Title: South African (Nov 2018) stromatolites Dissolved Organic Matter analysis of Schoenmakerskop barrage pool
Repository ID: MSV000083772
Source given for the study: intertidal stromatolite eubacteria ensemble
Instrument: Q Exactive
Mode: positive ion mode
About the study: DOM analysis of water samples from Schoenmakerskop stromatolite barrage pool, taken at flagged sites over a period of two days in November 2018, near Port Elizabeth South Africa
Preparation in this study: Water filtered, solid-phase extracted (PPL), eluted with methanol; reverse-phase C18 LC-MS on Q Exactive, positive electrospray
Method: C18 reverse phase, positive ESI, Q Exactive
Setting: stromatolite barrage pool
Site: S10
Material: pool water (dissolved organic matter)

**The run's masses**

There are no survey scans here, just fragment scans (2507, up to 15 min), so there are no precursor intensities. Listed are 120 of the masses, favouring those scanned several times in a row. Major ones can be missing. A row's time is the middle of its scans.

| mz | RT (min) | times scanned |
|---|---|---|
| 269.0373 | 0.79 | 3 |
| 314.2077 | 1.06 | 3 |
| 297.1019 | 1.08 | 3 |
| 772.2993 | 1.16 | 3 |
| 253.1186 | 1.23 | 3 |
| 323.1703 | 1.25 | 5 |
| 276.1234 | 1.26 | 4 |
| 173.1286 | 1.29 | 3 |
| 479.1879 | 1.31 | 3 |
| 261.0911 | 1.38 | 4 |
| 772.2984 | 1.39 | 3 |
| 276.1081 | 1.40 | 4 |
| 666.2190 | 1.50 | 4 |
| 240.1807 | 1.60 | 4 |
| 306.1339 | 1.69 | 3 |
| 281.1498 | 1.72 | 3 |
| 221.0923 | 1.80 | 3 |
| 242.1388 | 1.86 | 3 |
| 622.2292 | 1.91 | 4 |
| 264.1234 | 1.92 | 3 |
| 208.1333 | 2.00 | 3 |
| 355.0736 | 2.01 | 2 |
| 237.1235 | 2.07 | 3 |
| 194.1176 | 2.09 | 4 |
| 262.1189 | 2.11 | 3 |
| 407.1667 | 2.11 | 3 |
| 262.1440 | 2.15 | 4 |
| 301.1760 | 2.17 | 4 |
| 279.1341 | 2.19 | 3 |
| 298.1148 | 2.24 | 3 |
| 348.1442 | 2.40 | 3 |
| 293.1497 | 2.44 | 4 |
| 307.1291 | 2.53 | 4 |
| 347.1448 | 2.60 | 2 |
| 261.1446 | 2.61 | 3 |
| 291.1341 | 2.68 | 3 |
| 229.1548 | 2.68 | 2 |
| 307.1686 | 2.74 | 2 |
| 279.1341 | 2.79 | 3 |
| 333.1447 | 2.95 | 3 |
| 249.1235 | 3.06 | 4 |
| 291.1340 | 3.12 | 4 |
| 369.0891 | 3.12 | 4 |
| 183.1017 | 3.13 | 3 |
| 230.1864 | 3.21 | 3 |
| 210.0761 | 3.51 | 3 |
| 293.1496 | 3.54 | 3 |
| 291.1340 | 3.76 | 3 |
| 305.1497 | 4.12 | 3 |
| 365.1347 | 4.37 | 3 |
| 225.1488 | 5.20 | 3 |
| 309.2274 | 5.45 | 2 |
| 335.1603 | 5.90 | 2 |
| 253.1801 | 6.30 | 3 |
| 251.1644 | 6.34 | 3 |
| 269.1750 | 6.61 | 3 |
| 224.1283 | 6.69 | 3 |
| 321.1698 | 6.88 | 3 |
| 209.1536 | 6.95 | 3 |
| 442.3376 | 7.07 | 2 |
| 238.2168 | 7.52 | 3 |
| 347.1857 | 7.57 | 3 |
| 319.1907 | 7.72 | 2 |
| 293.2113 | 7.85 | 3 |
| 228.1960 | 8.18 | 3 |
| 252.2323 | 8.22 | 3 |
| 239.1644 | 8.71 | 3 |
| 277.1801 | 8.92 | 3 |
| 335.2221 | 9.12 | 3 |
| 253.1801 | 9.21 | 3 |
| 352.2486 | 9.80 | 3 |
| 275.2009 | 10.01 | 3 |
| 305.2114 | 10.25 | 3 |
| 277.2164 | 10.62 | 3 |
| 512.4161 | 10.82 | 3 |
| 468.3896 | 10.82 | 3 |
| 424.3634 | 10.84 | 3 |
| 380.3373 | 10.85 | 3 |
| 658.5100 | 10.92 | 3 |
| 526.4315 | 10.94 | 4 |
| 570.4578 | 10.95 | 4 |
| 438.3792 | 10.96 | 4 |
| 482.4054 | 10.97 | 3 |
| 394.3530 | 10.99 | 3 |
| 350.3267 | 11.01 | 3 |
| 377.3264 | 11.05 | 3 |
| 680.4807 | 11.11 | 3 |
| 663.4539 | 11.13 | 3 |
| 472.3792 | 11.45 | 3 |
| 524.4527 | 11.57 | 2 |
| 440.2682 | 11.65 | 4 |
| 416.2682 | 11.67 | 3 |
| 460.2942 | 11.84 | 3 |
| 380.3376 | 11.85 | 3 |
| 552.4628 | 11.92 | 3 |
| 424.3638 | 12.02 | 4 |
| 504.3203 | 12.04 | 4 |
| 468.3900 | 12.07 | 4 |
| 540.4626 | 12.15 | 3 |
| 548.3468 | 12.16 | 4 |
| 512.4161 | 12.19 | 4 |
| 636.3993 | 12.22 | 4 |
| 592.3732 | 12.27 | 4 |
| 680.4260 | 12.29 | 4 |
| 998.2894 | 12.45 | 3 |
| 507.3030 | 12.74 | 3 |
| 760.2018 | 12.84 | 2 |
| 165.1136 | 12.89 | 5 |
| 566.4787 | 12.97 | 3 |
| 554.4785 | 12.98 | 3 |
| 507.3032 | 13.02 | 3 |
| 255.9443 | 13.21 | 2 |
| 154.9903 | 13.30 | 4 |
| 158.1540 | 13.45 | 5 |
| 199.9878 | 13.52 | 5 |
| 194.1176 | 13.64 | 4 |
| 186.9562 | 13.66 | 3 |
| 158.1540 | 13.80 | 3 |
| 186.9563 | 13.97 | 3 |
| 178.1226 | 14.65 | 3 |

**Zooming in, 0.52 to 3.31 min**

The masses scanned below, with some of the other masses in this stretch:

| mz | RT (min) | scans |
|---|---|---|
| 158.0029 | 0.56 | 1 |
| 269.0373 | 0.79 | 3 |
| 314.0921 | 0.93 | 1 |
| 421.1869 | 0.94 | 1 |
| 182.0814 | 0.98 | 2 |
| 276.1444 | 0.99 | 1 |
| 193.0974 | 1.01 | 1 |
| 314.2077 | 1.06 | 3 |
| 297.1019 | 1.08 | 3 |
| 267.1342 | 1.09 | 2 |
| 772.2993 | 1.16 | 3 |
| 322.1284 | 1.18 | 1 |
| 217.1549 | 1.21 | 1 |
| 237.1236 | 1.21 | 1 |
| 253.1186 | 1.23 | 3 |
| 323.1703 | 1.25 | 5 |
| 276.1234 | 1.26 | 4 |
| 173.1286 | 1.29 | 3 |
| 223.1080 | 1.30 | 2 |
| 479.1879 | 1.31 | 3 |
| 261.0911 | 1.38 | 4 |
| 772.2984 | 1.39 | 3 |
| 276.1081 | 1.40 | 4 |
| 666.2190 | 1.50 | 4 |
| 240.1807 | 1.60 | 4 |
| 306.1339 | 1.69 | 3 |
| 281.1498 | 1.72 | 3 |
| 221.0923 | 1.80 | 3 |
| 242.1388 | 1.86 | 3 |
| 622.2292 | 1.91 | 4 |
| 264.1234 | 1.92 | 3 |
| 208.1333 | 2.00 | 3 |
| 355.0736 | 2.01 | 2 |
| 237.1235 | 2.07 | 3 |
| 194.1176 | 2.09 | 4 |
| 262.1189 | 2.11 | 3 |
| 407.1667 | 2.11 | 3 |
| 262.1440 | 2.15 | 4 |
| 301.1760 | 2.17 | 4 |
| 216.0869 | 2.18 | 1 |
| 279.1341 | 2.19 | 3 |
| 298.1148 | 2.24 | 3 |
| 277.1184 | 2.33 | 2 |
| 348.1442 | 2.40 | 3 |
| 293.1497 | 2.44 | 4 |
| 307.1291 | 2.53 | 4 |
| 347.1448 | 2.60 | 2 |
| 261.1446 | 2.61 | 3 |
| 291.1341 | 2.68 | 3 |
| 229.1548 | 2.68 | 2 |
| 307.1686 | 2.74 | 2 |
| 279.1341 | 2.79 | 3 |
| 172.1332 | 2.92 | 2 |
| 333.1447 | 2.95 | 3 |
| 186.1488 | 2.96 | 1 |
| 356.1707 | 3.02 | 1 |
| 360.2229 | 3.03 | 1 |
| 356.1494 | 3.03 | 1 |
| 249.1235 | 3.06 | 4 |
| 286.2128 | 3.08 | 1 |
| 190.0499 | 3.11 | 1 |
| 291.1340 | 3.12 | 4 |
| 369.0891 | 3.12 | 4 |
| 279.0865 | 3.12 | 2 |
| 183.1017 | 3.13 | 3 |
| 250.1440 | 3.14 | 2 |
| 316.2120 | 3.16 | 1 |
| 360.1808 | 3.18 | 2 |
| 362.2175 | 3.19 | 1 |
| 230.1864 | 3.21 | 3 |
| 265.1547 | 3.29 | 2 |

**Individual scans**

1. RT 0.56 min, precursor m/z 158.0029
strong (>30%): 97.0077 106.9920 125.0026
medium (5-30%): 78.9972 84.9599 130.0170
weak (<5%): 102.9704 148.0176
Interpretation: Reads as calcium adduct ion (CaC6H4N3+).

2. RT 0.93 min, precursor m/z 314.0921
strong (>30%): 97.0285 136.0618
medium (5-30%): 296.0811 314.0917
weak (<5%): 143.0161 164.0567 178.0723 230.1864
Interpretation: C11H15N5O4S, seen as [M+H]+. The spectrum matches 5'-Deoxy-5'-(methylsulfinyl)adenosine, OC1C(CS(C)=O)OC(n2cnc3c(N)ncnc32)C1O (MSI level 2).
Peak formulas, by exact mass:
  m/z 97.0285 C5H5O2+
  m/z 136.0618 C5H6N5+ protonated adenine
  m/z 143.0161 C6H7O2S+
  m/z 164.0567 C6H6N5O+
  m/z 178.0723 C7H8N5O+
  m/z 314.0917 precursor

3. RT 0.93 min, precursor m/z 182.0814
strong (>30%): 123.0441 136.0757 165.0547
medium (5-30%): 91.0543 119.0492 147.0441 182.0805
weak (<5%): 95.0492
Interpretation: [M+H]+, C9H11NO3, NC(Cc1ccc(O)cc1)C(=O)O, Tyrosine [level 2].
Peak formulas, by exact mass:
  m/z 91.0543 C7H7+ (C2H5NO3 lost)
  m/z 95.0492 C6H7O+ (C3H5NO2 lost)
  m/z 119.0492 C8H7O+ (CH5NO2 lost)
  m/z 123.0441 C7H7O2+ (C2H5NO lost)
  m/z 136.0757 C8H10NO+ (CH2O2 lost)
  m/z 147.0441 C9H7O2+ (H2O + NH3 lost)
  m/z 165.0547 C9H9O3+ (NH3 lost)
  m/z 182.0805 precursor

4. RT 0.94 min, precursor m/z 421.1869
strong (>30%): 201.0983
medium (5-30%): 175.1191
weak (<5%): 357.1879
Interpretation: Tentative formulas, best first: C23H25N4O4+, score 0.35.

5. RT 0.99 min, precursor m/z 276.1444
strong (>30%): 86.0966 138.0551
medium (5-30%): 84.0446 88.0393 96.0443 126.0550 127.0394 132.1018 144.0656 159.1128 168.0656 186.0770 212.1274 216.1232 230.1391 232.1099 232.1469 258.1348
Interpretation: The ion is C12H22NO6+.
Peak formulas, by exact mass:
  m/z 84.0446 C4H6NO+
  m/z 86.0966 C5H12N+
  m/z 88.0393 C3H6NO2+
  m/z 96.0443 C5H6NO+
  m/z 126.0550 C6H8NO2+
  m/z 127.0394 C6H7O3+
  m/z 132.1018 C6H14NO2+
  m/z 138.0551 C7H8NO2+
  m/z 144.0656 C6H10NO3+
  m/z 186.0770 C8H12NO4+ (C4H10O2 lost)
  m/z 212.1274 C11H18NO3+ (CH2O2 + H2O lost)
  m/z 216.1232 C10H18NO4+ (C2H4O2 lost)
  m/z 230.1391 C11H20NO4+ (CH2O2 lost)

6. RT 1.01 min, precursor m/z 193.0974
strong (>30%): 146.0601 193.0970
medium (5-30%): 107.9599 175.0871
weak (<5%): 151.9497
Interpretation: The ion is C10H13N2O2+.
Peak formulas, by exact mass:
  m/z 146.0601 C9H8NO+ (CH5NO lost)
  m/z 175.0871 C10H11N2O+ (H2O lost)
  m/z 193.0970 precursor

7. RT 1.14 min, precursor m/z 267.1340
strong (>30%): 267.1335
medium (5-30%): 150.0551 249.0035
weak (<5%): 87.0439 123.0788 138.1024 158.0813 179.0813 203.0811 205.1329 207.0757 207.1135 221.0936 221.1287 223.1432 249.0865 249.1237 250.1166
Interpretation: The ion is C13H19N2O4+.
Peak formulas, by exact mass:
  m/z 87.0439 C4H7O2+
  m/z 150.0551 C8H8NO2+
  m/z 158.0813 C7H12NO3+
  m/z 179.0813 C9H11N2O2+ (C4H8O2 lost)
  m/z 203.0811 C11H11N2O2+
  m/z 205.1329 C12H17N2O+ (CH2O3 lost)
  m/z 207.0757 C10H11N2O3+ (C3H8O lost)
  m/z 207.1135 C11H15N2O2+ (C2H4O2 lost)
  m/z 221.1287 C12H17N2O2+ (CH2O2 lost)
  m/z 223.1432 C12H19N2O2+ (CO2 lost)
  m/z 249.1237 C13H17N2O3+ (H2O lost)
  m/z 267.1335 precursor

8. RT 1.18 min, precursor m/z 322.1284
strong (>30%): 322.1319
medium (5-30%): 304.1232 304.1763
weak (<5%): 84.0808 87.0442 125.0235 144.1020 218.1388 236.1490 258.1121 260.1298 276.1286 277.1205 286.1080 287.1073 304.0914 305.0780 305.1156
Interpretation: Losses from the precursor: 2 H2O to 286.1080, CH2O2 + H2O to 258.1121. By mass alone: 144.1020 C7H14NO2+, 125.0235 C6H5O3+, 87.0442 C4H7O2+, 84.0808 C5H10N+.

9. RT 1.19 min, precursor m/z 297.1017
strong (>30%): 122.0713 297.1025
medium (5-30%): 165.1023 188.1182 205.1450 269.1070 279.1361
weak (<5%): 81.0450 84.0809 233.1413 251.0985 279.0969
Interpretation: The ion is C12H17N4O3S+. Likely class: Diazines.
Peak formulas, by exact mass:
  m/z 81.0450 C4H5N2+
  m/z 122.0713 C6H8N3+
  m/z 165.1023 C9H13N2O+
  m/z 188.1182 C11H14N3+
  m/z 205.1450 C11H17N4+ (CO3S lost)
  m/z 269.1070 C11H17N4O2S+ (CO lost)
  m/z 297.1025 precursor

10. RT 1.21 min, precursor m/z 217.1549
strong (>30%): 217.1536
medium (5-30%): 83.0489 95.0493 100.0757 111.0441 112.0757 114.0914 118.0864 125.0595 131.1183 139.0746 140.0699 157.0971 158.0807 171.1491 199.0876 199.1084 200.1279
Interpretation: Likely formula C10H20N2O3 ([M+H]+, ion C10H21N2O3+).
Peak formulas, by exact mass:
  m/z 83.0489 C5H7O+
  m/z 95.0493 C6H7O+
  m/z 100.0757 C5H10NO+
  m/z 111.0441 C6H7O2+
  m/z 112.0757 C6H10NO+
  m/z 114.0914 C6H12NO+
  m/z 118.0864 C5H12NO2+ (C5H9NO lost)
  m/z 125.0595 C7H9O2+
  m/z 131.1183 C6H15N2O+ (C4H6O2 lost)
  m/z 139.0746 C8H11O2+
  m/z 140.0699 C7H10NO2+
  m/z 157.0971 C7H13N2O2+ (C3H8O lost)
  m/z 158.0807 C7H12NO3+ (C3H9N lost)
  m/z 171.1491 C9H19N2O+ (CH2O2 lost)
  m/z 200.1279 C10H18NO3+ (NH3 lost)
  m/z 217.1536 precursor

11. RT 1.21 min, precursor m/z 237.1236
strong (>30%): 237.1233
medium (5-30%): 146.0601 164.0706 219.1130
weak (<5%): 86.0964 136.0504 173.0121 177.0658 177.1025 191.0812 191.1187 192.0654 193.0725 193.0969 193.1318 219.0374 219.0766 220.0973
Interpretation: The ion is C12H17N2O3+.
Peak formulas, by exact mass:
  m/z 86.0964 C5H12N+
  m/z 146.0601 C9H8NO+ (C3H9NO2 lost)
  m/z 164.0706 C9H10NO2+ (C3H7NO lost)
  m/z 177.0658 C9H9N2O2+ (C3H8O lost)
  m/z 177.1025 C10H13N2O+ (C2H4O2 lost)
  m/z 191.0812 C10H11N2O2+ (C2H6O lost)
  m/z 191.1187 C11H15N2O+ (CH2O2 lost)
  m/z 192.0654 C10H10NO3+ (C2H7N lost)
  m/z 193.0725 C10H11NO3+•
  m/z 193.0969 C10H13N2O2+ (C2H4O lost)
  m/z 219.1130 C12H15N2O2+ (H2O lost)
  m/z 220.0973 C12H14NO3+ (NH3 lost)
  m/z 237.1233 precursor

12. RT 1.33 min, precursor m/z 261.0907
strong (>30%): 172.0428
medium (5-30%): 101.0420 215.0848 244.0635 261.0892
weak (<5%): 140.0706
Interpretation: Likely formula C10H16N2O4S ([M+H]+, ion C10H17N2O4S+).
Peak formulas, by exact mass:
  m/z 101.0420 C5H9S+
  m/z 172.0428 C7H10NO2S+ (C3H7NO2 lost)
  m/z 215.0848 C9H15N2O2S+ (CH2O2 lost)
  m/z 244.0635 C10H14NO4S+ (NH3 lost)
  m/z 261.0892 precursor

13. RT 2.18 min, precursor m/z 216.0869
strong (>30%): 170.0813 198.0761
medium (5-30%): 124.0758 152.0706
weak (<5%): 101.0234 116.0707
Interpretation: [M+H]+ of C9H13NO5; best candidate, uncertain: Succinyl-L-proline, O=C(O)CCC(=O)N1CCCC1C(=O)O.
Chance of each structure for C9H13NO5 [M+H]+:
  57% Succinyl-L-proline, O=C(O)CCC(=O)N1CCCC1C(=O)O
  43% none of these
Peak formulas, by exact mass:
  m/z 116.0707 C5H10NO2+
  m/z 124.0758 C7H10NO+ (C2H4O4 lost)
  m/z 152.0706 C8H10NO2+ (CH2O2 + H2O lost)
  m/z 170.0813 C8H12NO3+ (CH2O2 lost)
  m/z 198.0761 C9H12NO4+ (H2O lost)

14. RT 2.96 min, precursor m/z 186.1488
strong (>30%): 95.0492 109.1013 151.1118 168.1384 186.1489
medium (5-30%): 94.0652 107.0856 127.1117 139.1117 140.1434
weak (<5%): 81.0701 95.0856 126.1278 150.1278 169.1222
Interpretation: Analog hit: a known compound | NCC1(CC(=O)O)CC2CCC2C1 | [M+H]+ | delta +2.0157 | +H2. That gives C10H19NO2 ([M+H]+). The scaffold is a hypothesis.
Peak formulas, by exact mass:
  m/z 81.0701 C6H9+
  m/z 94.0652 C6H8N+
  m/z 95.0492 C6H7O+
  m/z 95.0856 C7H11+ (C3H9NO2 lost)
  m/z 107.0856 C8H11+
  m/z 109.1013 C8H13+ (C2H7NO2 lost)
  m/z 127.1117 C8H15O+ (C2H5NO lost)
  m/z 150.1278 C10H16N+ (2 H2O lost)
  m/z 151.1118 C10H15O+ (H2O + NH3 lost)
  m/z 168.1384 C10H18NO+ (H2O lost)
  m/z 169.1222 C10H17O2+ (NH3 lost)
  m/z 186.1489 precursor

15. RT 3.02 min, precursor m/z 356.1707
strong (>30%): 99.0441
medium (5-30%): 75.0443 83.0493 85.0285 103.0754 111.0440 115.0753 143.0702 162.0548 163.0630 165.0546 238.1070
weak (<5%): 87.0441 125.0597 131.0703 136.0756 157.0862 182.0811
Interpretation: The ion is C17H26NO7+.
Peak formulas, by exact mass:
  m/z 75.0443 C3H7O2+
  m/z 83.0493 C5H7O+
  m/z 85.0285 C4H5O2+
  m/z 99.0441 C5H7O2+
  m/z 103.0754 C5H11O2+
  m/z 111.0440 C6H7O2+
  m/z 115.0753 C6H11O2+
  m/z 131.0703 C6H11O3+
  m/z 136.0756 C8H10NO+
  m/z 143.0702 C7H11O3+
  m/z 162.0548 C9H8NO2+
  m/z 165.0546 C9H9O3+
  m/z 182.0811 C9H12NO3+
  m/z 238.1070 C12H16NO4+

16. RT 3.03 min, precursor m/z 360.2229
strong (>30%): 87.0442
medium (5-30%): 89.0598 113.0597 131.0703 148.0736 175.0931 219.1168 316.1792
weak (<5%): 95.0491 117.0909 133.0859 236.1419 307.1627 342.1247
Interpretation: The ion is C14H34NO9+. This ion alone may not settle the call.
Peak formulas, by exact mass:
  m/z 87.0442 C4H7O2+
  m/z 89.0598 C4H9O2+
  m/z 113.0597 C6H9O2+
  m/z 131.0703 C6H11O3+
  m/z 133.0859 C6H13O3+

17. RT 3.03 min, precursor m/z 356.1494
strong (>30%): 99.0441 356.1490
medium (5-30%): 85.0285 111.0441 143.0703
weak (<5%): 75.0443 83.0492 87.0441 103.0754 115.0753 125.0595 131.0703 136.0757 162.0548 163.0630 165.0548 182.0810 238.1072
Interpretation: The ion is C20H22NO5+.
Peak formulas, by exact mass:
  m/z 75.0443 C3H7O2+
  m/z 83.0492 C5H7O+
  m/z 85.0285 C4H5O2+
  m/z 87.0441 C4H7O2+
  m/z 99.0441 C5H7O2+
  m/z 103.0754 C5H11O2+
  m/z 111.0441 C6H7O2+
  m/z 115.0753 C6H11O2+
  m/z 125.0595 C7H9O2+
  m/z 131.0703 C6H11O3+
  m/z 143.0703 C7H11O3+
  m/z 162.0548 C9H8NO2+
  m/z 165.0548 C9H9O3+
  m/z 182.0810 C9H12NO3+
  m/z 238.1072 C12H16NO4+
  m/z 356.1490 precursor

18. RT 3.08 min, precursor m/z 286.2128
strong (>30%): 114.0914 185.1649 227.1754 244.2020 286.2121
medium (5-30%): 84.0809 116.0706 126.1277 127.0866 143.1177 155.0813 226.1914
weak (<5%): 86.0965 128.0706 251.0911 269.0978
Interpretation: Likely formula C14H27N3O3 ([M+H]+, ion C14H28N3O3+).
Chance of each structure for C14H27N3O3 [M+H]+:
  11% CC(=O)NCCCCN(CCCCNC(C)=O)C(C)=O (in silico)
  6% 6-acetamido-N-(4-acetamidobutyl)hexanamide, CC(=O)NCCCCCC(=O)NCCCCNC(C)=O
  5% CC(=O)NCCCCNCCCCN(C(C)=O)C(C)=O (in silico)
  78% none of these
Peak formulas, by exact mass:
  m/z 84.0809 C5H10N+
  m/z 86.0965 C5H12N+
  m/z 114.0914 C6H12NO+
  m/z 116.0706 C5H10NO2+
  m/z 126.1277 C8H16N+
  m/z 127.0866 C6H11N2O+
  m/z 128.0706 C6H10NO2+
  m/z 143.1177 C7H15N2O+
  m/z 155.0813 C7H11N2O2+
  m/z 185.1649 C10H21N2O+
  m/z 226.1914 C12H24N3O+ (C2H4O2 lost)
  m/z 227.1754 C12H23N2O2+ (C2H5NO lost)
  m/z 244.2020 C12H26N3O2+ (C2H2O lost)
  m/z 286.2121 precursor

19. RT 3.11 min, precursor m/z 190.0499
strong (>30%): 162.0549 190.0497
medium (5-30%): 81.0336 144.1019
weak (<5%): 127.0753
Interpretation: Likely formula C10H7NO3 ([M+H]+, ion C10H8NO3+).
Chance of each structure for C10H7NO3 [M+H]+:
  43% Kynurenic acid, O=C(O)c1cc(=O)c2ccccc2[nH]1
  5% (8-hydroxyquinolin-2-yl) formate, O=COc1ccc2cccc(O)c2n1
  52% none of these
Peak formulas, by exact mass:
  m/z 81.0336 C5H5O+
  m/z 162.0549 C9H8NO2+ (CO lost)
  m/z 190.0497 precursor

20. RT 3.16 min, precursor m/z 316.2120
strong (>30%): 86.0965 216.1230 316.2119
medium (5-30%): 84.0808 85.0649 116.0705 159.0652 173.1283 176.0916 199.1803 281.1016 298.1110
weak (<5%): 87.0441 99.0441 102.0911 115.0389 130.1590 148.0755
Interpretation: [M+H]+ of C16H29NO5; best candidate, uncertain: COC(=O)CCC(=O)OCCN1C(C)(C)CC(O)CC1(C)C.
Chance of each structure for C16H29NO5 [M+H]+:
  55% COC(=O)CCC(=O)OCCN1C(C)(C)CC(O)CC1(C)C
  4% C=C(CC(=O)OC)OOCCN1C(C)(C)CC(O)CC1(C)C
  41% none of these
Peak formulas, by exact mass:
  m/z 84.0808 C5H10N+
  m/z 85.0649 C5H9O+
  m/z 86.0965 C5H12N+
  m/z 99.0441 C5H7O2+
  m/z 102.0911 C5H12NO+
  m/z 115.0389 C5H7O3+
  m/z 116.0705 C5H10NO2+
  m/z 130.1590 C8H20N+
  m/z 148.0755 C9H10NO+
  m/z 159.0652 C7H11O4+
  m/z 176.0916 C7H14NO4+
  m/z 216.1230 C10H18NO4+
  m/z 316.2119 precursor

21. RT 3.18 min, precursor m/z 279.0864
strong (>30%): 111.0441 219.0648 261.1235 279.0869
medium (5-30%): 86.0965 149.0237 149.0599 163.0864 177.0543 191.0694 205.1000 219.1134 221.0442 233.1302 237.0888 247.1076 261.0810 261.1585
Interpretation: Losses from the precursor: C2H4O2 to 219.0648. By mass alone: 111.0441 C6H7O2+, 86.0965 C5H12N+.

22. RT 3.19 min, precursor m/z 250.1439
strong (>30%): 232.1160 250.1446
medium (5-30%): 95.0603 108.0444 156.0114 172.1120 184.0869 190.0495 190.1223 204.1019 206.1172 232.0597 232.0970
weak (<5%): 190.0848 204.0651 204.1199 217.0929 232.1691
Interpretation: The ion is C14H20NO3+. This ion alone may not settle the call.

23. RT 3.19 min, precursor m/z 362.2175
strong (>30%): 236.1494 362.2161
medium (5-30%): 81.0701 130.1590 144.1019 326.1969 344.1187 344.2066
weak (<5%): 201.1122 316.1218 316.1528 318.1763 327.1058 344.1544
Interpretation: Best formula C17H31NO7 as [M+H]+; not identified further.
Peak formulas, by exact mass:
  m/z 81.0701 C6H9+
  m/z 130.1590 C8H20N+
  m/z 144.1019 C7H14NO2+
  m/z 201.1122 C10H17O4+
  m/z 236.1494 C10H22NO5+
  m/z 326.1969 C17H28NO5+ (2 H2O lost)
  m/z 344.2066 C17H30NO6+ (H2O lost)
  m/z 362.2161 precursor

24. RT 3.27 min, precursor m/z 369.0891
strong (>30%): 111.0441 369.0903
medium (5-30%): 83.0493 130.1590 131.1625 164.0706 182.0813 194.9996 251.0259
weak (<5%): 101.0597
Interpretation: By mass alone: 130.1590 C8H20N+, 111.0441 C6H7O2+, 83.0493 C5H7O+.

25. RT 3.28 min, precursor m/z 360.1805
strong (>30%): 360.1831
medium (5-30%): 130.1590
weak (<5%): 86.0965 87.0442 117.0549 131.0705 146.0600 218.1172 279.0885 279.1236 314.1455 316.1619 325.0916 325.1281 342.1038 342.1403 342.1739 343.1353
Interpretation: By mass alone: 131.0705 C6H11O3+, 130.1590 C8H20N+, 117.0549 C5H9O3+, 87.0442 C4H7O2+, 86.0965 C5H12N+. Often a marker: 86.0965 (leucine or isoleucine immonium); isomers are possible. Tentative formulas, best first: C20H26NO5+, score 0.43.

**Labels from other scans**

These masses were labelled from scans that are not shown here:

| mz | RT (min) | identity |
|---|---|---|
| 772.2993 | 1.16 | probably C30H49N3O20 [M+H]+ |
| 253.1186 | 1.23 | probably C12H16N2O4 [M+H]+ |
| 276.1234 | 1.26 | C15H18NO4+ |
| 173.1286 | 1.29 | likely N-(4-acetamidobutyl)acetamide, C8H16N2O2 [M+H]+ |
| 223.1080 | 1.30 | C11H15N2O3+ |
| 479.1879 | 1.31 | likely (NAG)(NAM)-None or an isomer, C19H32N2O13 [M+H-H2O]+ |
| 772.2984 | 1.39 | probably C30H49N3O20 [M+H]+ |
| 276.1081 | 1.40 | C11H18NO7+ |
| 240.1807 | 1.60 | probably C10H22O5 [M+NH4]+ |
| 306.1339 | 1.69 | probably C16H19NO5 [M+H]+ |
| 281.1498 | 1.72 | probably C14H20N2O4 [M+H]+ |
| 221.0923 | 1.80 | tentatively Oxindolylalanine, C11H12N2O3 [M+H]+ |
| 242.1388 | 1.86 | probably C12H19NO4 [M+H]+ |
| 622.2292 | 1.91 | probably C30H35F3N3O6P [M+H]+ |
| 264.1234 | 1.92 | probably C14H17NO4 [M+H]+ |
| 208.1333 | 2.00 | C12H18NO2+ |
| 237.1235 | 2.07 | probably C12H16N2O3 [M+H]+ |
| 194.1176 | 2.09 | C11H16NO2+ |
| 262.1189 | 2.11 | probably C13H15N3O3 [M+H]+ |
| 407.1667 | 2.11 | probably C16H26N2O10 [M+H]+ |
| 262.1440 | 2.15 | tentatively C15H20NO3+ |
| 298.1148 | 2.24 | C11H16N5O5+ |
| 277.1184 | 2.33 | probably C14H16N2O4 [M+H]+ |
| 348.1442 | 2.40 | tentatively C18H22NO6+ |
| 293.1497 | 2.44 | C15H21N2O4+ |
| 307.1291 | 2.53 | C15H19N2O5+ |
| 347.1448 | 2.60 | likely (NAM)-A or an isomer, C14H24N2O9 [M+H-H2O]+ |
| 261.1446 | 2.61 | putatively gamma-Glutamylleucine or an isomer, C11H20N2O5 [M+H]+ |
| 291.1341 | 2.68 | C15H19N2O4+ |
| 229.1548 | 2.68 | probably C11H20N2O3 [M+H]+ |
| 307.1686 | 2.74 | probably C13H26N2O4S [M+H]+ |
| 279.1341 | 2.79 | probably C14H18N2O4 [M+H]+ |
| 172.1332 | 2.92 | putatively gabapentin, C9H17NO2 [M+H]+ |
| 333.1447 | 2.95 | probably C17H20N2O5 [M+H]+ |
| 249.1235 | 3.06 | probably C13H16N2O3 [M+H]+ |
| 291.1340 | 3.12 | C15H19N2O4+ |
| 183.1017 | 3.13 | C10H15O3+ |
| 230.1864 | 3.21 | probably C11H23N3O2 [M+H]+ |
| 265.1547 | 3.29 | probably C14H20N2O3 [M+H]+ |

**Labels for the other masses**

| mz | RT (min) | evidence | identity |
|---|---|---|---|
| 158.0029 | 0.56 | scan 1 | probably a calcium adduct ion |
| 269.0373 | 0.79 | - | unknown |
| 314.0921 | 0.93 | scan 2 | putatively 5'-Deoxy-5'-(methylsulfinyl)adenosine, C11H15N5O4S [M+H]+ |
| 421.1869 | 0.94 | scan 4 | unknown |
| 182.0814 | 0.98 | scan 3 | putatively Tyrosine, C9H11NO3 [M+H]+ |
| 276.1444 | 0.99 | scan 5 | C12H22NO6+ |
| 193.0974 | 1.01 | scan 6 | C10H13N2O2+ |
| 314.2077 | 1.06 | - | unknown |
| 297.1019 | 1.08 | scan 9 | C12H17N4O3S+ |
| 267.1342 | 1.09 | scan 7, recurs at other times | C13H19N2O4+ (perhaps background, or a peak's tail) |
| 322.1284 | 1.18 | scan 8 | unknown |
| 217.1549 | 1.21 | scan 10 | probably C10H20N2O3 [M+H]+ |
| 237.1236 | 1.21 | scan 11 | C12H17N2O3+ |
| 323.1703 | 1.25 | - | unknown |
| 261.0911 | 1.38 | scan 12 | probably C10H16N2O4S [M+H]+ |
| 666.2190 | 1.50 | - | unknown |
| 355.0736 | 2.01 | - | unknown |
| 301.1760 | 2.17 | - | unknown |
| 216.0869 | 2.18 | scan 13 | tentatively Succinyl-L-proline, C9H13NO5 [M+H]+ |
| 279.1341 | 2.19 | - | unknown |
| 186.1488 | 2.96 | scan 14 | probably C10H19NO2 [M+H]+ |
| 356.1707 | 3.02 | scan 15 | C17H26NO7+ |
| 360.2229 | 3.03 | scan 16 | probably C14H34NO9+ |
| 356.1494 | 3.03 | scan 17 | C20H22NO5+ |
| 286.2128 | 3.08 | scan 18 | probably C14H27N3O3 [M+H]+ |
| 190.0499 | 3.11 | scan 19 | probably C10H7NO3 [M+H]+ |
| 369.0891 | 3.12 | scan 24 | unknown |
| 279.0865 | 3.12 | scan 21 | unknown |
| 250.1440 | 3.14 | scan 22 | probably C14H20NO3+ |
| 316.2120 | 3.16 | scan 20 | tentatively COC(=O)CCC(=O)OCCN1C(C)(C)CC(O)CC1(C)C, C16H29NO5 [M+H]+, usually a lab contaminant |
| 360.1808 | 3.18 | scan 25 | unknown |
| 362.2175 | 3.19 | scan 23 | probably C17H31NO7 [M+H]+ |